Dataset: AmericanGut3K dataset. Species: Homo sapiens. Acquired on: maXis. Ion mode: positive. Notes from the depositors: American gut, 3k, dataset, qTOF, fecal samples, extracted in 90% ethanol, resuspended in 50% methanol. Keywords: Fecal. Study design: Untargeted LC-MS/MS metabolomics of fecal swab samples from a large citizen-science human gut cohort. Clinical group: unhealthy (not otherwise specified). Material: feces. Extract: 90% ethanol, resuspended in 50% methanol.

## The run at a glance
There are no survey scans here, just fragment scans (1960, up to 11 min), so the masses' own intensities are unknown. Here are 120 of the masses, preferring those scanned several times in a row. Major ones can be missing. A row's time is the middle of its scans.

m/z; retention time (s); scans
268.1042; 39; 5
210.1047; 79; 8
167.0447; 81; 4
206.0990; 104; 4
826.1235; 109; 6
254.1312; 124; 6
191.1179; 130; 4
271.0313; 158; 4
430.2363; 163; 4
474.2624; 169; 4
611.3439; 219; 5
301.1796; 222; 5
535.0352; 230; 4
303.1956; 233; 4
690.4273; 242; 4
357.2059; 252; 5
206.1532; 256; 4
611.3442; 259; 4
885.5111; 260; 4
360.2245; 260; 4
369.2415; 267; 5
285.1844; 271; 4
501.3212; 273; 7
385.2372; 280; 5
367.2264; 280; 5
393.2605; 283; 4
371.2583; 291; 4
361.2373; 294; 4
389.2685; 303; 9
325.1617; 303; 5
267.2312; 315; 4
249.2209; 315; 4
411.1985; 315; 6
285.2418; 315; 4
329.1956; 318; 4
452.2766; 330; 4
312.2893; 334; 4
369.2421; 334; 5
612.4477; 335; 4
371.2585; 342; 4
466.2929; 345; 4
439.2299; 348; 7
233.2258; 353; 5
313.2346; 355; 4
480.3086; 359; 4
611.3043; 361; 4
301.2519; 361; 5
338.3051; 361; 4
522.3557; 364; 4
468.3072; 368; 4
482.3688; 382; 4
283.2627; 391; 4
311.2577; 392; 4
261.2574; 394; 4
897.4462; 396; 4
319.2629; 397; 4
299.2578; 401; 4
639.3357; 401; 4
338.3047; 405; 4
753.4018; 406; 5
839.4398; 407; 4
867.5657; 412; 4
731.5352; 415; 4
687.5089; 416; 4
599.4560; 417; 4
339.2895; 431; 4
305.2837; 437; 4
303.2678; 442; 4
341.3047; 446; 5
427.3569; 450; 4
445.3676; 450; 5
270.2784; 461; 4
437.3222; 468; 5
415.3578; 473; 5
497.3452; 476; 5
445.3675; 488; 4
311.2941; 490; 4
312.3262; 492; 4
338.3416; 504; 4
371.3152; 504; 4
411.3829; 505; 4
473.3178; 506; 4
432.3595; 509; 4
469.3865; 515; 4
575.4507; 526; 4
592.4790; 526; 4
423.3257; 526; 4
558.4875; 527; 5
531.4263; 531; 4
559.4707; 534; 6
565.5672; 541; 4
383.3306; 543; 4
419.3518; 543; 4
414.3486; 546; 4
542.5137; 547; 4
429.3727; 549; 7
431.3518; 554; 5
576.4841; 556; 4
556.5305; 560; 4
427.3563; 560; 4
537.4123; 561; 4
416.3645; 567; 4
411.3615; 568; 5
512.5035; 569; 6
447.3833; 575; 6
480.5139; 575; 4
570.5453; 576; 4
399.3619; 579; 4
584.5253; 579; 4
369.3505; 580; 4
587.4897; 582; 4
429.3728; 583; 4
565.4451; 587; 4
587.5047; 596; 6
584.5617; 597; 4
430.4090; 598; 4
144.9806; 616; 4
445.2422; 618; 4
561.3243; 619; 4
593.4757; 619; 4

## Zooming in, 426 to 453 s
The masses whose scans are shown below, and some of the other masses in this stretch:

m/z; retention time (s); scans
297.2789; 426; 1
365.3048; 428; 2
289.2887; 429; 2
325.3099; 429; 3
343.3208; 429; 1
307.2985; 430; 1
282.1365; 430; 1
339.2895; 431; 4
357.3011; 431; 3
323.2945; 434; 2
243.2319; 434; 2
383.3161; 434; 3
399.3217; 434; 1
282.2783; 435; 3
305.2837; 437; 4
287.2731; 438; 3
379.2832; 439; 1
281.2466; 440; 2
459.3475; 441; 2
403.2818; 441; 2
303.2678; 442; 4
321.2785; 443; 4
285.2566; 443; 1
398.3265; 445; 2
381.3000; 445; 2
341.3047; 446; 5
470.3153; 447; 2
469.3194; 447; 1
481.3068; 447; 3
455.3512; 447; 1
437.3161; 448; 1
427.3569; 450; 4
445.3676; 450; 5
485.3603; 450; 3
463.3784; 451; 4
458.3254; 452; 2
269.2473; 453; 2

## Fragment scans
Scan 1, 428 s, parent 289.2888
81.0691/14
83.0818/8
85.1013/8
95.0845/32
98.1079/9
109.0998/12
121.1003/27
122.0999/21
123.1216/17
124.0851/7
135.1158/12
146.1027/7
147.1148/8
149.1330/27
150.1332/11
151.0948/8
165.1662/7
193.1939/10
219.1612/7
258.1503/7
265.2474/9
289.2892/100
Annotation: Ion formula C21H37+; adduct and structure open.

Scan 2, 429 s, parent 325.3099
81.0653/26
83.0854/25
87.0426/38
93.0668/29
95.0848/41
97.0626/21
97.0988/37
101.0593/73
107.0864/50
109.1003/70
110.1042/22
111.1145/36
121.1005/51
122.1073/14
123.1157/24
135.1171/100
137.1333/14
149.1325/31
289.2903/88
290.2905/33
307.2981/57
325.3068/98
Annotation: Ion C21H41O2+, likely [M+H]+ of C21H40O2; structure open. Confidence 0.92.
Annotated peaks:
  325.3068 = precursor
  307.2981 = C21H39O+ loss of H2O
  149.1325 = C11H17+
  135.1171 = C10H15+
  123.1157 = C9H15+
  121.1005 = C9H13+
  109.1003 = C8H13+
  101.0593 = C5H9O2+
  95.0848 = C7H11+
  83.0854 = C6H11+

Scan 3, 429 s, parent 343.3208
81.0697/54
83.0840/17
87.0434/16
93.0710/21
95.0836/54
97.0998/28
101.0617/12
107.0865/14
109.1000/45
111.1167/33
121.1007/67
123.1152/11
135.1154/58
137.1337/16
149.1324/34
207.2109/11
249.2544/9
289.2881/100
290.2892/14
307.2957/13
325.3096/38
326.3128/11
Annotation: Ion C21H43O3+, likely [M+H]+ of C21H42O3; structure open. Confidence 0.98. Class: Fatty Acyls.
Annotated peaks:
  325.3096 = C21H41O2+ loss of H2O
  289.2881 = C21H37+ loss of 3 H2O
  149.1324 = C11H17+
  135.1154 = C10H15+
  121.1007 = C9H13+
  111.1167 = C8H15+
  109.1000 = C8H13+
  97.0998 = C7H13+
  87.0434 = C4H7O2+
  81.0697 = C6H9+

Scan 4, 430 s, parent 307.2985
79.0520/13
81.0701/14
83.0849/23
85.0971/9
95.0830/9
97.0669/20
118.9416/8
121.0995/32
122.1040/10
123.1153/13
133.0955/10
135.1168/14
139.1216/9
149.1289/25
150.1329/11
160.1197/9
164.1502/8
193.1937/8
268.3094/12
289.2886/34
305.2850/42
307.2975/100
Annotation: Elutes with scan 3, and the two masses fit one molecule, C21H42O3, as [M+H]+ there and [M+H-2H2O]+ here. So this ion is probably C21H39O+.

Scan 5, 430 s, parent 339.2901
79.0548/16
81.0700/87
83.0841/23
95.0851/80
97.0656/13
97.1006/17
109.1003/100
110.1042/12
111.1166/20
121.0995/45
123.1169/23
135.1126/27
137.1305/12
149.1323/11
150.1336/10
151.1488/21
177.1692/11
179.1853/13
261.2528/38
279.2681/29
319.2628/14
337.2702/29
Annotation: Ion formula C21H39O3+; adduct and structure open. Confidence 1.00.
Annotated peaks:
  279.2681 = C19H35O+ loss of C2H4O2
  149.1323 = C11H17+
  123.1169 = C9H15+
  111.1166 = C8H15+
  109.1003 = C8H13+
  97.1006 = C7H13+
  95.0851 = C7H11+
  81.0700 = C6H9+
  79.0548 = C6H7+

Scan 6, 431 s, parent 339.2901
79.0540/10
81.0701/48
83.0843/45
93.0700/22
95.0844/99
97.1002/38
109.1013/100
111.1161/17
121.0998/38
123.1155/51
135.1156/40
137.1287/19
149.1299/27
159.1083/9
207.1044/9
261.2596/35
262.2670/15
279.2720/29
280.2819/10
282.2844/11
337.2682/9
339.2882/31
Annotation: Ion formula C21H39O3+; adduct and structure open. Confidence 1.00. Class: Fatty Acyls.
Annotated peaks:
  339.2882 = precursor
  135.1156 = C10H15+
  123.1155 = C9H15+
  121.0998 = C9H13+
  111.1161 = C8H15+
  109.1013 = C8H13+
  97.1002 = C7H13+
  95.0844 = C7H11+
  93.0700 = C7H9+
  83.0843 = C6H11+
  81.0701 = C6H9+
  79.0540 = C6H7+

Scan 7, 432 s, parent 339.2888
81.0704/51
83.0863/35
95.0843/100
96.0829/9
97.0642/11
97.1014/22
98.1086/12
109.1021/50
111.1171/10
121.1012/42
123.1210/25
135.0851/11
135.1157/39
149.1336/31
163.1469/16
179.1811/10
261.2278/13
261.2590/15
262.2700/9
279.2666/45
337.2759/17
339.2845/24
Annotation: Ion formula C21H39O3+; adduct and structure open. Confidence 1.00. Class: Fatty Acyls.
Annotated peaks:
  339.2845 = precursor
  279.2666 = C19H35O+ loss of C2H4O2
  163.1469 = C12H19+
  135.1157 = C10H15+
  121.1012 = C9H13+
  111.1171 = C8H15+
  97.1014 = C7H13+
  97.0642 = C6H9O+
  95.0843 = C7H11+
  81.0704 = C6H9+

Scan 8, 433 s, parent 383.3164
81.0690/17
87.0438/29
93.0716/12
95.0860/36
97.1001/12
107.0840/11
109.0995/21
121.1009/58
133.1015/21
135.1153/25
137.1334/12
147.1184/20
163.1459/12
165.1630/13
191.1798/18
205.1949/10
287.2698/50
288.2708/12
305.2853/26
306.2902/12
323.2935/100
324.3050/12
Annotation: Ion C23H43O4+, likely [M+H]+ of C23H42O4; structure open. Confidence 0.91.
Possible structures for C23H42O4 [M+H]+ (probability):
  13% [(E,2S)-2-hydroxy-4-oxohenicos-12-enyl] acetate, CCCCCCCCC=CCCCCCCCC(=O)CC(O)COC(C)=O
  87% none of these
Annotated peaks:
  323.2935 = C21H39O2+ loss of C2H4O2
  205.1949 = C15H25+
  191.1798 = C14H23+
  165.1630 = C12H21+
  135.1153 = C10H15+
  133.1015 = C10H13+
  121.1009 = C9H13+
  97.1001 = C7H13+
  95.0860 = C7H11+
  87.0438 = C4H7O2+
  81.0690 = C6H9+

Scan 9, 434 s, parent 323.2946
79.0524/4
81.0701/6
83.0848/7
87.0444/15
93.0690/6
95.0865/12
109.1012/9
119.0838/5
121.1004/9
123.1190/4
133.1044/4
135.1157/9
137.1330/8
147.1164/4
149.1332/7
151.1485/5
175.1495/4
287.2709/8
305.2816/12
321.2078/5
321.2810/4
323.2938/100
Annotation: Ion formula C21H39O2+; adduct and structure open. Confidence 0.94.
Annotated peaks:
  323.2938 = precursor
  305.2816 = C21H37O+ loss of H2O
  287.2709 = C21H35+ loss of 2 H2O
  151.1485 = C11H19+
  147.1164 = C11H15+
  135.1157 = C10H15+
  121.1004 = C9H13+
  109.1012 = C8H13+
  93.0690 = C7H9+
  87.0444 = C4H7O2+
  83.0848 = C6H11+
  81.0701 = C6H9+

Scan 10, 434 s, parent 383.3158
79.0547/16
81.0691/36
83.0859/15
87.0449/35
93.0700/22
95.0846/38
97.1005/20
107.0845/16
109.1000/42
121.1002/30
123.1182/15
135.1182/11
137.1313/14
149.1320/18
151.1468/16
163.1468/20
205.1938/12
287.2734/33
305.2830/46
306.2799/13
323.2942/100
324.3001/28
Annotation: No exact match. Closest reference: Avocadene 2-acetate, C=CCCCCCCCCCCCC(O)CC(CO)OC(C)=O ([M+H]+ 329.2686), shifted by +54.0470 (+C4H6). So [M+H]+ of C23H42O4. The link is tentative.
Annotated peaks:
  323.2942 = C21H39O2+ loss of C2H4O2
  305.2830 = C21H37O+ loss of C2H6O3
  287.2734 = C21H35+
  205.1938 = C15H25+
  163.1468 = C12H19+
  151.1468 = C11H19+
  149.1320 = C11H17+
  137.1313 = C10H17+
  121.1002 = C9H13+
  109.1000 = C8H13+
  107.0845 = C8H11+
  97.1005 = C7H13+
  95.0846 = C7H11+
  93.0700 = C7H9+
  83.0859 = C6H11+
  81.0691 = C6H9+
  79.0547 = C6H7+

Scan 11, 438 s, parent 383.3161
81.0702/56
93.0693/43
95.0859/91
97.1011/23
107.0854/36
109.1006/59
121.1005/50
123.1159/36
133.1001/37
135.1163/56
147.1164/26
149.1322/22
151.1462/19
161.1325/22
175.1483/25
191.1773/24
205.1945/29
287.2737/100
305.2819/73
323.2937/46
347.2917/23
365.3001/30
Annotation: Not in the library, but it fragments like Avocadene 2-acetate (C=CCCCCCCCCCCCC(O)CC(CO)OC(C)=O) offset by +54.0470 = +C4H6. That gives C23H42O4 ([M+H]+). The scaffold is a hypothesis.
Annotated peaks:
  323.2937 = C21H39O2+ loss of C2H4O2
  305.2819 = C21H37O+ loss of C2H6O3
  287.2737 = C21H35+
  205.1945 = C15H25+
  175.1483 = C13H19+
  161.1325 = C12H17+
  149.1322 = C11H17+
  147.1164 = C11H15+
  135.1163 = C10H15+
  133.1001 = C10H13+
  123.1159 = C9H15+
  121.1005 = C9H13+
  109.1006 = C8H13+
  107.0854 = C8H11+
  97.1011 = C7H13+
  95.0859 = C7H11+
  93.0693 = C7H9+
  81.0702 = C6H9+

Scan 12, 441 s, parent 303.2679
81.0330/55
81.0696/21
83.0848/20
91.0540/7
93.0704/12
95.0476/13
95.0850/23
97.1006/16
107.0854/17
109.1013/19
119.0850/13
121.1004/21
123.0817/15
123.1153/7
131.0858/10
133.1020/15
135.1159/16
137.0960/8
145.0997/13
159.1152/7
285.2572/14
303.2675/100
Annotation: Ion formula C21H35O+; adduct and structure open. Confidence 1.00.
Annotated peaks:
  303.2675 = precursor
  285.2572 = C21H33+ loss of H2O
  159.1152 = C12H15+
  145.0997 = C11H13+
  137.0960 = C9H13O+
  135.1159 = C10H15+
  131.0858 = C10H11+
  121.1004 = C9H13+
  119.0850 = C9H11+
  109.1013 = C8H13+
  107.0854 = C8H11+
  97.1006 = C7H13+
  95.0850 = C7H11+
  93.0704 = C7H9+
  91.0540 = C7H7+
  83.0848 = C6H11+
  81.0696 = C6H9+
  81.0330 = C5H5O+

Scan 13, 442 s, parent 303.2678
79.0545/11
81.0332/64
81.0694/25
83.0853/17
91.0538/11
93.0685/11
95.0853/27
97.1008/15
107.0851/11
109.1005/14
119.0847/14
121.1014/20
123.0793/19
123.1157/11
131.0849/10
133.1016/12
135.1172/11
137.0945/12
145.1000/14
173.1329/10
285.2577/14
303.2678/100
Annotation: Ion formula C21H35O+; adduct and structure open. Confidence 1.00.
Annotated peaks:
  303.2678 = precursor
  285.2577 = C21H33+ loss of H2O
  173.1329 = C13H17+
  145.1000 = C11H13+
  137.0945 = C9H13O+
  135.1172 = C10H15+
  133.1016 = C10H13+
  131.0849 = C10H11+
  123.1157 = C9H15+
  123.0793 = C8H11O+
  121.1014 = C9H13+
  119.0847 = C9H11+
  109.1005 = C8H13+
  107.0851 = C8H11+
  97.1008 = C7H13+
  95.0853 = C7H11+
  93.0685 = C7H9+
  91.0538 = C7H7+
  83.0853 = C6H11+
  81.0694 = C6H9+
  81.0332 = C5H5O+
  79.0545 = C6H7+

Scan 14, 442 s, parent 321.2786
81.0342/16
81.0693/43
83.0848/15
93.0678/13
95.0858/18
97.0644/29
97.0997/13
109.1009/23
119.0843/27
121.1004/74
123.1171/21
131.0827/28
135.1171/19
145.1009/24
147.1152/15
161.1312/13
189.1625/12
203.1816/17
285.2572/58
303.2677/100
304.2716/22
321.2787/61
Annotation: Ion formula C21H37O2+; adduct and structure open. Confidence 0.99.
Annotated peaks:
  321.2787 = precursor
  303.2677 = C21H35O+ loss of H2O
  285.2572 = C21H33+ loss of 2 H2O
  189.1625 = C14H21+
  161.1312 = C12H17+
  145.1009 = C11H13+
  135.1171 = C10H15+
  123.1171 = C9H15+
  121.1004 = C9H13+
  119.0843 = C9H11+
  109.1009 = C8H13+
  97.0644 = C6H9O+
  95.0858 = C7H11+
  83.0848 = C6H11+
  81.0693 = C6H9+
  81.0342 = C5H5O+

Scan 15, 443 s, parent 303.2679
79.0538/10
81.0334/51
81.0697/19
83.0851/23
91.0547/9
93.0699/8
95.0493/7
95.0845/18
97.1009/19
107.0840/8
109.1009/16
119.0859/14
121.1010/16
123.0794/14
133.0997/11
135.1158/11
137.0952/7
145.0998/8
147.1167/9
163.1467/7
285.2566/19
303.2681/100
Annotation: Ion formula C21H35O+; adduct and structure open. Confidence 1.00.
Annotated peaks:
  303.2681 = precursor
  285.2566 = C21H33+ loss of H2O
  163.1467 = C12H19+
  147.1167 = C11H15+
  145.0998 = C11H13+
  137.0952 = C9H13O+
  135.1158 = C10H15+
  133.0997 = C10H13+
  123.0794 = C8H11O+
  121.1010 = C9H13+
  119.0859 = C9H11+
  109.1009 = C8H13+
  97.1009 = C7H13+
  95.0845 = C7H11+
  95.0493 = C6H7O+
  93.0699 = C7H9+
  91.0547 = C7H7+
  83.0851 = C6H11+
  81.0697 = C6H9+
  81.0334 = C5H5O+
  79.0538 = C6H7+

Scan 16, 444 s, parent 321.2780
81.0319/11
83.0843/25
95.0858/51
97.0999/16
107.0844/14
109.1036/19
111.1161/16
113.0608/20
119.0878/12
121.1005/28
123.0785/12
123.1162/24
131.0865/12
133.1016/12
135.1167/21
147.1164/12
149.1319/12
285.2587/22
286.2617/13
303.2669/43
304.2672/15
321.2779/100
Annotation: Ion formula C21H37O2+; adduct and structure open. Confidence 1.00.
Annotated peaks:
  321.2779 = precursor
  303.2669 = C21H35O+ loss of H2O
  149.1319 = C11H17+
  147.1164 = C11H15+
  135.1167 = C10H15+
  133.1016 = C10H13+
  123.1162 = C9H15+
  121.1005 = C9H13+
  111.1161 = C8H15+
  107.0844 = C8H11+
  97.0999 = C7H13+
  95.0858 = C7H11+
  83.0843 = C6H11+

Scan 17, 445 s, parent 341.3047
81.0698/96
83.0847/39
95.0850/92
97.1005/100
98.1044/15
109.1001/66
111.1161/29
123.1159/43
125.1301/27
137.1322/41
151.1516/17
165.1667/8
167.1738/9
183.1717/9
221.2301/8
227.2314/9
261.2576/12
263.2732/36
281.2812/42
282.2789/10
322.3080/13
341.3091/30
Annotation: Ion formula C21H41O3+; adduct and structure open. Confidence 0.99.
Annotated peaks:
  281.2812 = C19H37O+ loss of C2H4O2
  263.2732 = C19H35+ loss of C2H6O3
  261.2576 = C19H33+
  137.1322 = C10H17+
  123.1159 = C9H15+
  111.1161 = C8H15+
  109.1001 = C8H13+
  97.1005 = C7H13+
  95.0850 = C7H11+
  83.0847 = C6H11+
  81.0698 = C6H9+

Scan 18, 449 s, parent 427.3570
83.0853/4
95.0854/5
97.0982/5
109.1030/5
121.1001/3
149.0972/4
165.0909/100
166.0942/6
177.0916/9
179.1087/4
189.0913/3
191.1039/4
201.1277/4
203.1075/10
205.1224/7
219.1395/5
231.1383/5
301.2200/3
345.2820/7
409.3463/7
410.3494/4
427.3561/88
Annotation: Ion C29H47O2+, likely [M+H]+ of C29H46O2; structure open. A better scan would help confirm this. Confidence 0.78.
Possible structures for C29H46O2 [M+H]+ (probability):
  25% CC(C)=CCCC(C)=CCCC(C)CCCC1(C)CCc2c(C)c(O)c(C)c(C)c2O1
  10% Cc1c(C)c2c(c(C)c1O)CCC(C)(CCCC(C)CC=CC(C)C=CCC(C)C)O2
  7% C=CC(C(C)CCC=C(C)CCCC(C)C)C1(C)CCc2c(C)c(O)c(C)c(C)c2O1
  58% none of these
Annotated peaks:
  427.3561 = precursor
  409.3463 = C29H45O+ loss of H2O
  231.1383 = C15H19O2+
  205.1224 = C13H17O2+
  165.0909 = C10H13O2+
  95.0854 = C7H11+
  83.0853 = C6H11+

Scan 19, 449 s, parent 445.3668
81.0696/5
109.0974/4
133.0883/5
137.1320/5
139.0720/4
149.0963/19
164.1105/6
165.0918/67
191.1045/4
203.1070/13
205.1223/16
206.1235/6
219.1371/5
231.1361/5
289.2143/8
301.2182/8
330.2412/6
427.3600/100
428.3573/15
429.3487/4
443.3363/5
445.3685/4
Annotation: Ion formula C29H49O3+; adduct and structure open. A better scan would help confirm this.

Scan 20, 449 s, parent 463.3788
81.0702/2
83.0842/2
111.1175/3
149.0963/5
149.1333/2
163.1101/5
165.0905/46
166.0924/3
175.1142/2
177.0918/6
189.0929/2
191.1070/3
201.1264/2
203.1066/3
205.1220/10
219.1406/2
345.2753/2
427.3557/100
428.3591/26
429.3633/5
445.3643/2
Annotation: [M+H]+ of C29H50O4; a weak lead is Cc1c(C)c2c(c(C)c1O)CCC(C)(CCCC(C)CCCC(C)(O)CCCC(C)(C)O)O2 or something close to it. Confidence 0.51. Class: Prenol lipids.
Possible structures for C29H50O4 [M+H]+ (probability):
  37% Cc1c(C)c2c(c(C)c1O)CCC(C)(CCCC(C)CCCC(C)(O)CCCC(C)(C)O)O2
  10% CC1=C(C)C(=O)C(CCC(C)(O)CCCC(C)CCCC(C)CCCC(C)(C)O)=C(C)C1=O
  9% Cc1c(C)c2c(c(C)c1O)CCC(C)(CCCC(C)CC(O)CC(C)CCCC(C)(C)O)O2
  4% Cc1c(C)c2c(c(C)c1O)CC(O)C(C)(CCCC(C)CCCC(C)CCCC(C)CO)O2 (in silico)
  40% none of these
Annotated peaks:
  427.3557 = C29H47O2+ loss of 2 H2O
  205.1220 = C13H17O2+
  165.0905 = C10H13O2+
  163.1101 = C11H15O+
  149.0963 = C10H13O+

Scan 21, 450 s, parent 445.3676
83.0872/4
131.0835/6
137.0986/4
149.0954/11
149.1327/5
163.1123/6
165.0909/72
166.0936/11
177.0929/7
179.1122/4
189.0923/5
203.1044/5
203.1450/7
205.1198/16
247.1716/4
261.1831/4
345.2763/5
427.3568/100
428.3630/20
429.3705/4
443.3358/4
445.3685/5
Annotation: Elutes with scan 20, and the two masses fit one molecule, C29H50O4, as [M+H]+ there and [M+H-H2O]+ here. That would make the ion C29H49O3+.
Possible structures for C29H48O3 [M+H]+ (probability):
  4% Cc1c(C)c2c(c(C)c1O)CC(=O)C(C)(CCCC(C)CCCC(C)CCCC(C)C)O2
  3% Cc1c(C)c2c(c(C)c1O)CCC(C)(CCCC(C)CCCC(C)CCCC(C)C=O)O2 (in silico)
  3% Cc1c(C)c2c(c(C)c1O)CCC(C)(CCCC(C)CCCC(C)CCCC1(C)CO1)O2 (in silico)
  90% none of these
Annotated peaks:
  445.3685 = precursor
  427.3568 = C29H47O2+ loss of H2O
  345.2763 = C23H37O2+
  261.1831 = C17H25O2+
  165.0909 = C10H13O2+
  149.1327 = C11H17+
  149.0954 = C10H13O+

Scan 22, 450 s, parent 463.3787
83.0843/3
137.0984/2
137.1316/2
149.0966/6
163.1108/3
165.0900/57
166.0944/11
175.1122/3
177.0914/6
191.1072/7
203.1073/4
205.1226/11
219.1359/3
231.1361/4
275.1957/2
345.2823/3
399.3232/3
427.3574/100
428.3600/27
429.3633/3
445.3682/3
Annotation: [M+H]+ of C29H50O4; a weak lead is Cc1c(C)c2c(c(C)c1O)CCC(C)(CCCC(C)CCCC(C)(O)CCCC(C)(C)O)O2 or something close to it. Confidence 0.51. Class: Prenol lipids.
Possible structures for C29H50O4 [M+H]+ (probability):
  37% Cc1c(C)c2c(c(C)c1O)CCC(C)(CCCC(C)CCCC(C)(O)CCCC(C)(C)O)O2
  10% CC1=C(C)C(=O)C(CCC(C)(O)CCCC(C)CCCC(C)CCCC(C)(C)O)=C(C)C1=O
  9% Cc1c(C)c2c(c(C)c1O)CCC(C)(CCCC(C)CC(O)CC(C)CCCC(C)(C)O)O2
  4% Cc1c(C)c2c(c(C)c1O)CC(O)C(C)(CCCC(C)CCCC(C)CCCC(C)CO)O2 (in silico)
  40% none of these
Annotated peaks:
  427.3574 = C29H47O2+ loss of 2 H2O
  205.1226 = C13H17O2+
  177.0914 = C11H13O2+
  165.0900 = C10H13O2+

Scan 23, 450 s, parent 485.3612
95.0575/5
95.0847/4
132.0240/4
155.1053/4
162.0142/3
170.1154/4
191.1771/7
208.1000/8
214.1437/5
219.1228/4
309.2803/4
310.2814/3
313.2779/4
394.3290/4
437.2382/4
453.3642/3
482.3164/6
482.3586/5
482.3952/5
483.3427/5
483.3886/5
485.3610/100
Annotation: Elutes with scan 20, and the two masses fit one molecule, C29H50O4, as [M+H]+ there and [M+Na]+ here. From this scan alone: Best ion formula, uncertain: C31H49O4+. A better scan would help confirm this.

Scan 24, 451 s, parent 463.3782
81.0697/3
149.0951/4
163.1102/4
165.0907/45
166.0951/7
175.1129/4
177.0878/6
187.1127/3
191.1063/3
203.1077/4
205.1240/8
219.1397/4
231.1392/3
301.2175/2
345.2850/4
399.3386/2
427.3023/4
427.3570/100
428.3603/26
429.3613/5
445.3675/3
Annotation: Ion formula C29H51O4+; adduct and structure open. A better scan would help confirm this. Confidence 0.92.
Annotated peaks:
  427.3570 = C29H47O2+ loss of 2 H2O
  165.0907 = C10H13O2+
  163.1102 = C11H15O+

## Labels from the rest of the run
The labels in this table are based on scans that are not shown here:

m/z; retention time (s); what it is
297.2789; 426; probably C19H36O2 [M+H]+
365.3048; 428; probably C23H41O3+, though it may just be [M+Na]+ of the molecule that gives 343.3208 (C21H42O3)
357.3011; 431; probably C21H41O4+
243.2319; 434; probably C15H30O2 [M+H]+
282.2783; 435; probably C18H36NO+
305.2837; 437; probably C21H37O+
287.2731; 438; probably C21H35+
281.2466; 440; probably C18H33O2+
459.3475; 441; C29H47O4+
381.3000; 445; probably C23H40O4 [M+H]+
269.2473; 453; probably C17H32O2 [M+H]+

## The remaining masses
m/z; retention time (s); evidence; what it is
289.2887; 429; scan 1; probably C21H37+
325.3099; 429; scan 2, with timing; probably [M+H-H2O]+ of the molecule that gives 343.3208 (C21H42O3)
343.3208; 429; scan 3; probably C21H42O3 [M+H]+
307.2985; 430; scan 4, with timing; probably [M+H-2H2O]+ of the molecule that gives 343.3208 (C21H42O3)
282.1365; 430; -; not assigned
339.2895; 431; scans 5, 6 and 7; C21H39O3+
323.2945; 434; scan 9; C21H39O2+
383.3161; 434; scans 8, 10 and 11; probably C23H42O4 [M+H]+
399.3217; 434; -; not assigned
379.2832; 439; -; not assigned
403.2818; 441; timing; probably [M+Na]+ of the molecule that gives 381.3000 (C23H40O4)
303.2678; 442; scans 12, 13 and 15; C21H35O+
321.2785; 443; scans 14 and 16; C21H37O2+
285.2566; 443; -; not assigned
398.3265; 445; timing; probably [M+NH4]+ of the molecule that gives 381.3000 (C23H40O4)
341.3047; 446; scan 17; C21H41O3+
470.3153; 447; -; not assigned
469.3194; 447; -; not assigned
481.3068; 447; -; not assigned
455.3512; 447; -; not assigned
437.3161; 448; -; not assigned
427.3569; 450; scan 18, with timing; probably [M+H-2H2O]+ of the molecule that gives 463.3784 (C29H50O4)
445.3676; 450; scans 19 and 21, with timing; probably [M+H-H2O]+ of the molecule that gives 463.3784 (C29H50O4)
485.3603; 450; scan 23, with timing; tentatively C31H49O4+, though it may just be [M+Na]+ of the molecule that gives 463.3784 (C29H50O4)
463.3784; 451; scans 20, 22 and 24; tentatively Cc1c(C)c2c(c(C)c1O)CCC(C)(CCCC(C)CCCC(C)(O)CCCC(C)(C)O)O2 or an isomer, C29H50O4 [M+H]+
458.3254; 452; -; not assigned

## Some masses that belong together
- At 429 s, 3 masses probably come from one molecule, C21H42O3: 343.3208 [M+H]+, 325.3099 [M+H-H2O]+ and 307.2985 [M+H-2H2O]+.
- At 445 s, 3 masses probably come from one molecule, C23H40O4: 381.3000 [M+H]+, 403.2818 [M+Na]+ and 398.3265 [M+NH4]+.
- At 451 s, 3 masses probably come from one molecule, tentatively Cc1c(C)c2c(c(C)c1O)CCC(C)(CCCC(C)CCCC(C)(O)CCCC(C)(C)O)O2 or an isomer (C29H50O4): 463.3784 [M+H]+, 445.3676 [M+H-H2O]+ and 427.3569 [M+H-2H2O]+.